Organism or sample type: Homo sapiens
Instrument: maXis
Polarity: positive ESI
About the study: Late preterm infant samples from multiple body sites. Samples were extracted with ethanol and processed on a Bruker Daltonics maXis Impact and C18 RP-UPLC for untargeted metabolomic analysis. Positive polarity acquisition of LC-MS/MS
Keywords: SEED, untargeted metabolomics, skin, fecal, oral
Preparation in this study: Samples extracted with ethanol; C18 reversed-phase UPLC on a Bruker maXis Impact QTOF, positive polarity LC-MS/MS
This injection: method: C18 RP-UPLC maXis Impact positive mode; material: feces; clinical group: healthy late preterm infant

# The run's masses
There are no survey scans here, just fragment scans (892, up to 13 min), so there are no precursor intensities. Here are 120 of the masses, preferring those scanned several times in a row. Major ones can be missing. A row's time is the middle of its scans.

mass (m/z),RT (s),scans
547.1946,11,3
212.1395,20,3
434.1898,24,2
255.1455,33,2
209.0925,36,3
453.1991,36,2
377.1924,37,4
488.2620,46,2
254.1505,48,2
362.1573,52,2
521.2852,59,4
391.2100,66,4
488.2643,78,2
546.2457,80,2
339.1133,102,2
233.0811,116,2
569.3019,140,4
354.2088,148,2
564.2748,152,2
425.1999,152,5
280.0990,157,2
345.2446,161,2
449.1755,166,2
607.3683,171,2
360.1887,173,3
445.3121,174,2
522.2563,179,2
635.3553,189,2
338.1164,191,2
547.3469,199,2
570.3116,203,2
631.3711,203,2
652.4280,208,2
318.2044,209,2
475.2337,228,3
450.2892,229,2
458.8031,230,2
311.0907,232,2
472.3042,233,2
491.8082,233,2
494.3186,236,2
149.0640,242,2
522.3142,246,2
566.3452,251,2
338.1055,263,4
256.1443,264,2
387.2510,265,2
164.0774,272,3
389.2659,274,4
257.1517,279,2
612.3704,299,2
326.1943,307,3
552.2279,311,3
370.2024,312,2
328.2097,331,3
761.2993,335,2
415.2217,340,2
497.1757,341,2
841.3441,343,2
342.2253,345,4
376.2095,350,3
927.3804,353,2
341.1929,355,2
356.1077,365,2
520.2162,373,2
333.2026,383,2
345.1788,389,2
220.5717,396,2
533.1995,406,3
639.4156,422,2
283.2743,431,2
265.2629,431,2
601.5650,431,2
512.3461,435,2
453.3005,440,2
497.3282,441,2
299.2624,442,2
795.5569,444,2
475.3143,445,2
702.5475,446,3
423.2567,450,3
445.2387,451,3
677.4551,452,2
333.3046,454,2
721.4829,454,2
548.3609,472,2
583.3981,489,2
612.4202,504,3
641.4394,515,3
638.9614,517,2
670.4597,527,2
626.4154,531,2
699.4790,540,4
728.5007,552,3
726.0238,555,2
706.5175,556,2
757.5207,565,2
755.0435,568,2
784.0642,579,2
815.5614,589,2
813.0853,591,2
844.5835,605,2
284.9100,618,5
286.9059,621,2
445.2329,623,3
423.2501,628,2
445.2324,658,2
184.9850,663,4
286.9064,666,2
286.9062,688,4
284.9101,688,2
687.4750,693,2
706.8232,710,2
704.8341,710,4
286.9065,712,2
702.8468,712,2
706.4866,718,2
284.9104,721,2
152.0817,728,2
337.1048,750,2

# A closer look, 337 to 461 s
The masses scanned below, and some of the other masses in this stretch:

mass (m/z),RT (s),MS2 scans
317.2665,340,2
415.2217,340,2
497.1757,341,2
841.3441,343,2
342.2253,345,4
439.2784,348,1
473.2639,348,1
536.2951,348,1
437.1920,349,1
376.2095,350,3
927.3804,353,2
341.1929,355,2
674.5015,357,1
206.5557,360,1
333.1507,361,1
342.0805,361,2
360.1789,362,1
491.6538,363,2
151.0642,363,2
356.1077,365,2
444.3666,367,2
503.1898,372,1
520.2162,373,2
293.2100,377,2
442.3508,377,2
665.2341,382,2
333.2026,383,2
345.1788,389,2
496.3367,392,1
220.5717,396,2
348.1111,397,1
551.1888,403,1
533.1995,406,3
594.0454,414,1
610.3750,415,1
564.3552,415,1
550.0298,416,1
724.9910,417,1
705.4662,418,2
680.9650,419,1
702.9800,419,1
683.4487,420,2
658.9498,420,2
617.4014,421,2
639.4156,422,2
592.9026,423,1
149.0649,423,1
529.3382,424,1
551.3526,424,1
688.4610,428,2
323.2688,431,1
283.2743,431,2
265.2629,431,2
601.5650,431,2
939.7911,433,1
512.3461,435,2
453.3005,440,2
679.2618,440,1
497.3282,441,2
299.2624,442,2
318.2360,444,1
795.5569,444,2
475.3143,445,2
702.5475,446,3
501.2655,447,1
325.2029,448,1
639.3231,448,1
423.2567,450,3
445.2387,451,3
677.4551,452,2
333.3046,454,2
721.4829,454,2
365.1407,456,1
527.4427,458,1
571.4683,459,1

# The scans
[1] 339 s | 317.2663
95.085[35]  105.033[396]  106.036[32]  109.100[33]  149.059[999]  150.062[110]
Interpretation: C18H37O4+; most likely C18H36O4 as [M+H]+. No structure assigned.

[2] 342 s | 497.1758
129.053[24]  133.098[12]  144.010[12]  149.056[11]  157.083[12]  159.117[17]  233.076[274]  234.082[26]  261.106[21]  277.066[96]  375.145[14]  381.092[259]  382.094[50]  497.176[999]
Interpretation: C25H30NaO9+; most likely C25H30O9 as [M+Na]+. No structure assigned. (p = 0.90). Likely class: Benzene and substituted derivatives.
Annotated peaks: 497.176 C25H30NaO9+ precursor; 381.092 C19H18NaO7+; 277.066 C12H14NaO6+; 233.076 C11H14NaO4+; 159.117 C12H15+; 157.083 C6H14NaO3+; 149.056 C7H10NaO2+

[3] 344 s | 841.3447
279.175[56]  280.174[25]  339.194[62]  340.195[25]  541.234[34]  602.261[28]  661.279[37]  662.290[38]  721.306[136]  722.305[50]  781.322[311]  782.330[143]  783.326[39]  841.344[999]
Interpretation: Precursor loses C2H4O2 to 781.322, C6H12O6 to 661.279.

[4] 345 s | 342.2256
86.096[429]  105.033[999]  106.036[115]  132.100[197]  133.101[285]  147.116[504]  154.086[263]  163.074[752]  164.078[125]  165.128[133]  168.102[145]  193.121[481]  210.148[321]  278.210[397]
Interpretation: Tentative composition C18H32NO5+. (p = 0.54).
Annotated peaks: 278.210 C17H28NO2+ (CH2O2 + H2O lost); 210.148 C12H20NO2+; 193.121 C12H17O2+; 168.102 C9H14NO2+; 165.128 C11H17O+; 163.074 C10H11O2+; 154.086 C8H12NO2+; 147.116 C11H15+; 133.101 C10H13+; 105.033 C7H5O+; 86.096 C5H12N+

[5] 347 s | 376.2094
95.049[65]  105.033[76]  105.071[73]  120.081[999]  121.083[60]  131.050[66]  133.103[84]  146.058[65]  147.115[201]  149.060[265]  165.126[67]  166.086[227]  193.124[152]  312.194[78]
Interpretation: C21H30NO5+; most likely C21H29NO5 as [M+H]+. No structure assigned. (p = 0.93). Likely class: Carboxylic acids and derivatives.
Annotated peaks: 312.194 C20H26NO2+ (CH2O2 + H2O lost); 193.124 C12H17O2+; 166.086 C9H12NO2+; 165.126 C11H17O+; 149.060 C9H9O2+; 133.103 C10H13+; 131.050 C9H7O+; 120.081 C8H10N+; 105.071 C8H9+; 105.033 C7H5O+; 95.049 C6H7O+

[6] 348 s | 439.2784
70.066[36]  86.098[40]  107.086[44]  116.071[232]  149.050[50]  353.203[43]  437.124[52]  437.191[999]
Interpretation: Tentative composition C23H39N2O6+. This scan alone may not settle the call. Much of the strong signal is not assigned to this ion.

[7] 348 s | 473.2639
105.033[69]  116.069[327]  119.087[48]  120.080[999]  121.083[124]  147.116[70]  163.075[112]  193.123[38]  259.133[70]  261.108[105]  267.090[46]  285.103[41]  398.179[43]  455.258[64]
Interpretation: C26H37N2O6+; most likely C26H36N2O6 as [M+H]+. No structure assigned. This scan alone may not settle the call. (p = 0.76).
Annotated peaks: 455.258 C26H35N2O5+ (H2O lost); 261.108 C10H17N2O6+; 259.133 C16H19O3+; 163.075 C10H11O2+; 147.116 C11H15+; 120.080 C8H10N+; 119.087 C9H11+; 116.069 C5H10NO2+; 105.033 C7H5O+

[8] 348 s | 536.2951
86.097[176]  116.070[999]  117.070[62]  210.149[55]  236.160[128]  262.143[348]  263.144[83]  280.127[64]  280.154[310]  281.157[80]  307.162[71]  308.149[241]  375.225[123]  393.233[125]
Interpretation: By mass alone: 116.070 C5H10NO2+, 86.097 C5H12N+. Possible markers: 86.097 (leucine or isoleucine immonium).

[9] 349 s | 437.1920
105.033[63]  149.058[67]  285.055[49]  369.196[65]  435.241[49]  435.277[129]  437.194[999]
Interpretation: Tentative composition C24H30NaO6+. This scan alone may not settle the call.

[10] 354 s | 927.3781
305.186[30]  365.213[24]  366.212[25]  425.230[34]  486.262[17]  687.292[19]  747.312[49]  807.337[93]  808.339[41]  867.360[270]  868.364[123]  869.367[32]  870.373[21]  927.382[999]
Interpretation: Precursor loses C2H4O2 to 867.360, C6H12O6 to 747.312.

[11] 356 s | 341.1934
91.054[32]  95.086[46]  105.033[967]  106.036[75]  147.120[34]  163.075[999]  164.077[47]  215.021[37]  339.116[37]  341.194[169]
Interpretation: Not annotated.

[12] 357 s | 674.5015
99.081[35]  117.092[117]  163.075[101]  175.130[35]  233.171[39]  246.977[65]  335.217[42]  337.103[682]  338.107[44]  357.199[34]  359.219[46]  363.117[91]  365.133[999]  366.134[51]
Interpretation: Tentative composition C33H72NO12+.

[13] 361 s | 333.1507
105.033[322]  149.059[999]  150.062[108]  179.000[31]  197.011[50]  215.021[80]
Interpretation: [M+NH4]+ of C18H18O5; best candidate, uncertain: Diethylene glycol dibenzoate, O=C(OCCOCCOC(=O)c1ccccc1)c1ccccc1. What was isolated is the M+1 isotope of that ion. (p = 0.61)

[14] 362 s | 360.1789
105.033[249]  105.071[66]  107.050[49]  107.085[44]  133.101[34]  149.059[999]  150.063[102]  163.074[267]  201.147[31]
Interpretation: Tentative composition C20H26NO5+. (p = 0.53).
Annotated peaks: 163.074 C10H11O2+; 149.059 C9H9O2+; 107.085 C8H11+; 107.050 C7H7O+; 105.071 C8H9+; 105.033 C7H5O+

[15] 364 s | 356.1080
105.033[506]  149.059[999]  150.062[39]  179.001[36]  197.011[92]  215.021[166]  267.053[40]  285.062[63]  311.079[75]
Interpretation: Formula candidates: C14H18N3O8+, score 0.34.

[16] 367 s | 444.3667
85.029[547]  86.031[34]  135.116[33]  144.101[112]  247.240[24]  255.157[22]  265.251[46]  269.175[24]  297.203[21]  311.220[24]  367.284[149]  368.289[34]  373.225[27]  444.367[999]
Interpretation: Fragments are those of a acylcarnitine. Mass fits CAR 18:0;O, C25H49NO5, as [M+H]+.
Annotated peaks: 444.367 C25H50NO5+ precursor; 367.284 C22H39O4+; 265.251 C18H33O+; 144.101 C7H14NO2+; 135.116 C10H15+; 85.029 C4H5O2+

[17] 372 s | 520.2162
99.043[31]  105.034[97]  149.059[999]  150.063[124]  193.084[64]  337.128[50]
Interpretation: C26H34NO10+; most likely C26H30O10 as [M+NH4]+. No structure assigned. (p = 0.91). Likely class: Benzene and substituted derivatives. This scan alone may not settle the call.
Annotated peaks: 337.128 C17H21O7+; 193.084 C11H13O3+; 149.059 C9H9O2+; 105.034 C7H5O+
Possible structures for C26H30O10 [M+NH4]+ (probability): 0.21 O=C(CCC(=O)OCCOCCOC(=O)c1ccccc1)OCCOCCOC(=O)c1ccccc1 (in silico); 0.79 something else

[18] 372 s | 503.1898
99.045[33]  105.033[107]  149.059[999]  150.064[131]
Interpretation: Appears at about the same time as scan 17, and the two masses fit one molecule, C26H30O10, as [M+NH4]+ there and [M+H]+ here. So this ion is probably C26H31O10+.
Annotated peaks: 149.059 C9H9O2+; 105.033 C7H5O+

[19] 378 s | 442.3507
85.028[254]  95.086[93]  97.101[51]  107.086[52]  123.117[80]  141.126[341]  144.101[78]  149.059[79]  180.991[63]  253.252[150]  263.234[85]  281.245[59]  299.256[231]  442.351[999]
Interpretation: Lipid: CAR 18:1;O (C25H47NO5, [M+H]+).
Annotated peaks: 442.351 C25H48NO5+ precursor; 299.256 C18H35O3+; 281.245 C18H33O2+; 253.252 C17H33O+; 149.059 C9H9O2+; 144.101 C7H14NO2+; 141.126 C9H17O+; 123.117 C9H15+; 107.086 C8H11+; 97.101 C7H13+; 95.086 C7H11+; 85.028 C4H5O2+

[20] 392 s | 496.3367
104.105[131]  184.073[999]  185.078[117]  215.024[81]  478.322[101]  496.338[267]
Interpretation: Composition C24H51NO7P+; not identified further. (p = 0.99). Likely class: Glycerophospholipids.
Annotated peaks: 496.338 C24H51NO7P+ precursor; 184.073 C5H15NO4P+

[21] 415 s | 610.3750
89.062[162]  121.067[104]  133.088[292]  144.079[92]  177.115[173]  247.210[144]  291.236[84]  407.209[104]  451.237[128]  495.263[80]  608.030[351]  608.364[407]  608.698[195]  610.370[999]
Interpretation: By mass alone: 89.062 C4H9O2+. Possible markers: 89.062 (polyethylene glycol unit).

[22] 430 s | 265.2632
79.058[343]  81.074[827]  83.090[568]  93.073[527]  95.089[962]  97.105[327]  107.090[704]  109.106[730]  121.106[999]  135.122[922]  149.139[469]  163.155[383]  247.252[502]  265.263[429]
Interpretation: Tentative composition C17H33N2+. Much of the strong signal is not assigned to this ion.

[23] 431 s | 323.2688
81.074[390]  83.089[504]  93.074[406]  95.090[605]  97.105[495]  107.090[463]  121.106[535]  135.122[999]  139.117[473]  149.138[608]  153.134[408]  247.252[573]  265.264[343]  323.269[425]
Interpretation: Unassigned.

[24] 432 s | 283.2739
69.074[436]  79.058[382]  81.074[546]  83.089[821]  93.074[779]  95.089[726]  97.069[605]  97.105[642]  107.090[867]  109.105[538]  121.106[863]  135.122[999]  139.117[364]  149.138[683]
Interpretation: Unknown.

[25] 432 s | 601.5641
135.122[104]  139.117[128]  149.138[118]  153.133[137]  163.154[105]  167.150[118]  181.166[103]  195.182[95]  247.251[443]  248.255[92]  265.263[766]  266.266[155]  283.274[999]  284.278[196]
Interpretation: By mass alone: 163.154 C6H19N4O+, 149.138 C5H17N4O+.

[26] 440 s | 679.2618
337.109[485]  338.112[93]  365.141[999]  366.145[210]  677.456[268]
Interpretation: Formula candidates: C33H43O15+, score 0.39.

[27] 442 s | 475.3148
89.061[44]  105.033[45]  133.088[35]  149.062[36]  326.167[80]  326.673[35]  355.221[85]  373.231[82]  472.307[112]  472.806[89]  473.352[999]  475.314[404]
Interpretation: Tentative composition C27H43N2O5+. The call may need more than this one scan. Much of the strong signal is not assigned to this ion.

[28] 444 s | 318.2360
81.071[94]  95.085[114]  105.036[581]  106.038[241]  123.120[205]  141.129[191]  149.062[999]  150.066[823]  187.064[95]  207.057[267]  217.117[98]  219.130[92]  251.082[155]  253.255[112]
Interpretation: By mass alone: 81.071 C6H9+.

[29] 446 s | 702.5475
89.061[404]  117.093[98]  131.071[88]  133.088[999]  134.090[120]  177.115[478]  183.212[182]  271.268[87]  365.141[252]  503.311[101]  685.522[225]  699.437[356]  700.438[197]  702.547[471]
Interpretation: Precursor loses NH3 to 685.522. By mass alone: 89.061 C4H9O2+. Possible markers: 89.061 (polyethylene glycol unit).

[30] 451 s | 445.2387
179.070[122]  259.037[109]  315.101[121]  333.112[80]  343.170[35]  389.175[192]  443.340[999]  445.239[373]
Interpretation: Tentative composition C20H39NaO7P+. This scan alone may not settle the call.

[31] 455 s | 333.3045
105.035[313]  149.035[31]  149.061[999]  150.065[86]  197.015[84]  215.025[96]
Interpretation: Tentative composition C19H41O4+. This scan alone may not settle the call. Much of the strong signal is not assigned to this ion.

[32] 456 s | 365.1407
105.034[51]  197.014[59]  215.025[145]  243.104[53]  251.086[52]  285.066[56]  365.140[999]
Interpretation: Tentative composition C20H22NaO5+. This scan alone may not settle the call.

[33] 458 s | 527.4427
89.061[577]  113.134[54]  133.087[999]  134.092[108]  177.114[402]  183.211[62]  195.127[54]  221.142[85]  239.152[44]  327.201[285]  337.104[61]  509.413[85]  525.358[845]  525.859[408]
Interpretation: By mass alone: 113.134 C8H17+, 89.061 C4H9O2+. Possible markers: 89.061 (polyethylene glycol unit).

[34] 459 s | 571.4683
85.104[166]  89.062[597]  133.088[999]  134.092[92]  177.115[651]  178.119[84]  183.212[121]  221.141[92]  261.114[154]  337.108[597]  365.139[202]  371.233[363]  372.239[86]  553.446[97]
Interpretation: By mass alone: 89.062 C4H9O2+. Possible markers: 89.062 (polyethylene glycol unit).

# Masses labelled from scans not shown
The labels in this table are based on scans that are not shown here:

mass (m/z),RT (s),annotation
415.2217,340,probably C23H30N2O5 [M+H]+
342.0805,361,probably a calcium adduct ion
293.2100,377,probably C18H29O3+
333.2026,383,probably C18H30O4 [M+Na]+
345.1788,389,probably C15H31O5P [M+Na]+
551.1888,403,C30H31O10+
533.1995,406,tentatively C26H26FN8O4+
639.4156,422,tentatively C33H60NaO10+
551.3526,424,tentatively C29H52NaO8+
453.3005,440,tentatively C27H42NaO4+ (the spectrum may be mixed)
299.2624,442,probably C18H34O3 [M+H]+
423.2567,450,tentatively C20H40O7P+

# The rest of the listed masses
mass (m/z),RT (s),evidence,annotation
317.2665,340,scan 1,probably C18H36O4 [M+H]+
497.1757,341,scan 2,probably C25H30O9 [M+Na]+
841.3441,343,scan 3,unassigned
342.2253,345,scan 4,tentatively C18H32NO5+
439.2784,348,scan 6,tentatively C23H39N2O6+ (the spectrum may be mixed)
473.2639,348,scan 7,probably C26H36N2O6 [M+H]+
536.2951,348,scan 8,unassigned
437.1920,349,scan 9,tentatively C24H30NaO6+
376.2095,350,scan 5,probably C21H29NO5 [M+H]+
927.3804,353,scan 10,unassigned
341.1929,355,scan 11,unassigned
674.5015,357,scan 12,tentatively C33H72NO12+
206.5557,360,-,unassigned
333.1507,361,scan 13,perhaps an isotope peak of C18H22NO5+
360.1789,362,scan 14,tentatively C20H26NO5+
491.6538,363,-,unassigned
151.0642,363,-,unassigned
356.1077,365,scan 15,unassigned
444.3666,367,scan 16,"CAR 18:0;O, C25H49NO5 [M+H]+"
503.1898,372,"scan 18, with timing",probably [M+H]+ of the molecule that gives 520.2162 (C26H30O10)
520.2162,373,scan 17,probably C26H30O10 [M+NH4]+
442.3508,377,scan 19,"CAR 18:1;O, C25H47NO5 [M+H]+"
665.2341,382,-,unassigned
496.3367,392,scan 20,C24H51NO7P+
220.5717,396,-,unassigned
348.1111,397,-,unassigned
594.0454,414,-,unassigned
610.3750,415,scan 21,unassigned
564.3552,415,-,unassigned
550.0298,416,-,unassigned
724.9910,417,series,"likely a PEG-type polymer or detergent, one of a series 44.026 Da apart in neutral mass"
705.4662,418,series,"likely a PEG-type polymer or detergent, one of a series 44.026 Da apart in neutral mass"
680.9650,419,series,"likely a PEG-type polymer or detergent, one of a series 44.026 Da apart in neutral mass"
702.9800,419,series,"likely a PEG-type polymer or detergent, one of a series 44.026 Da apart in neutral mass"
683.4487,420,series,"likely a PEG-type polymer or detergent, one of a series 44.026 Da apart in neutral mass"
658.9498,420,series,"likely a PEG-type polymer or detergent, one of a series 44.026 Da apart in neutral mass"
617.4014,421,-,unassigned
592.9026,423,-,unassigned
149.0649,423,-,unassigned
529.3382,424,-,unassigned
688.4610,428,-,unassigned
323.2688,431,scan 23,unassigned
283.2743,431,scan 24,unassigned
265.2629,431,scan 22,tentatively C17H33N2+ (the spectrum may be mixed)
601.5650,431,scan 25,unassigned
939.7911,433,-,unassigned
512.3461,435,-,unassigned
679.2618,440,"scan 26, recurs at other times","unassigned (perhaps background, or a peak's tail)"
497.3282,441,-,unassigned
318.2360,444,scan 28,unassigned
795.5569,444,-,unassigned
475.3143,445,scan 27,tentatively C27H43N2O5+ (the spectrum may be mixed)
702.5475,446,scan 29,unassigned
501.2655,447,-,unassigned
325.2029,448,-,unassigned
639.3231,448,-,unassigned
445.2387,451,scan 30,tentatively C20H39NaO7P+
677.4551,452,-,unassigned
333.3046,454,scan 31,tentatively C19H41O4+ (the spectrum may be mixed)
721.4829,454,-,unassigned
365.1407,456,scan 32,tentatively C20H22NaO5+
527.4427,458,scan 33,unassigned
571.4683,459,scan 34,unassigned

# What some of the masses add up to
- At 373 s, 2 masses probably come from one molecule, C26H30O10: 520.2162 [M+NH4]+ and 503.1898 [M+H]+.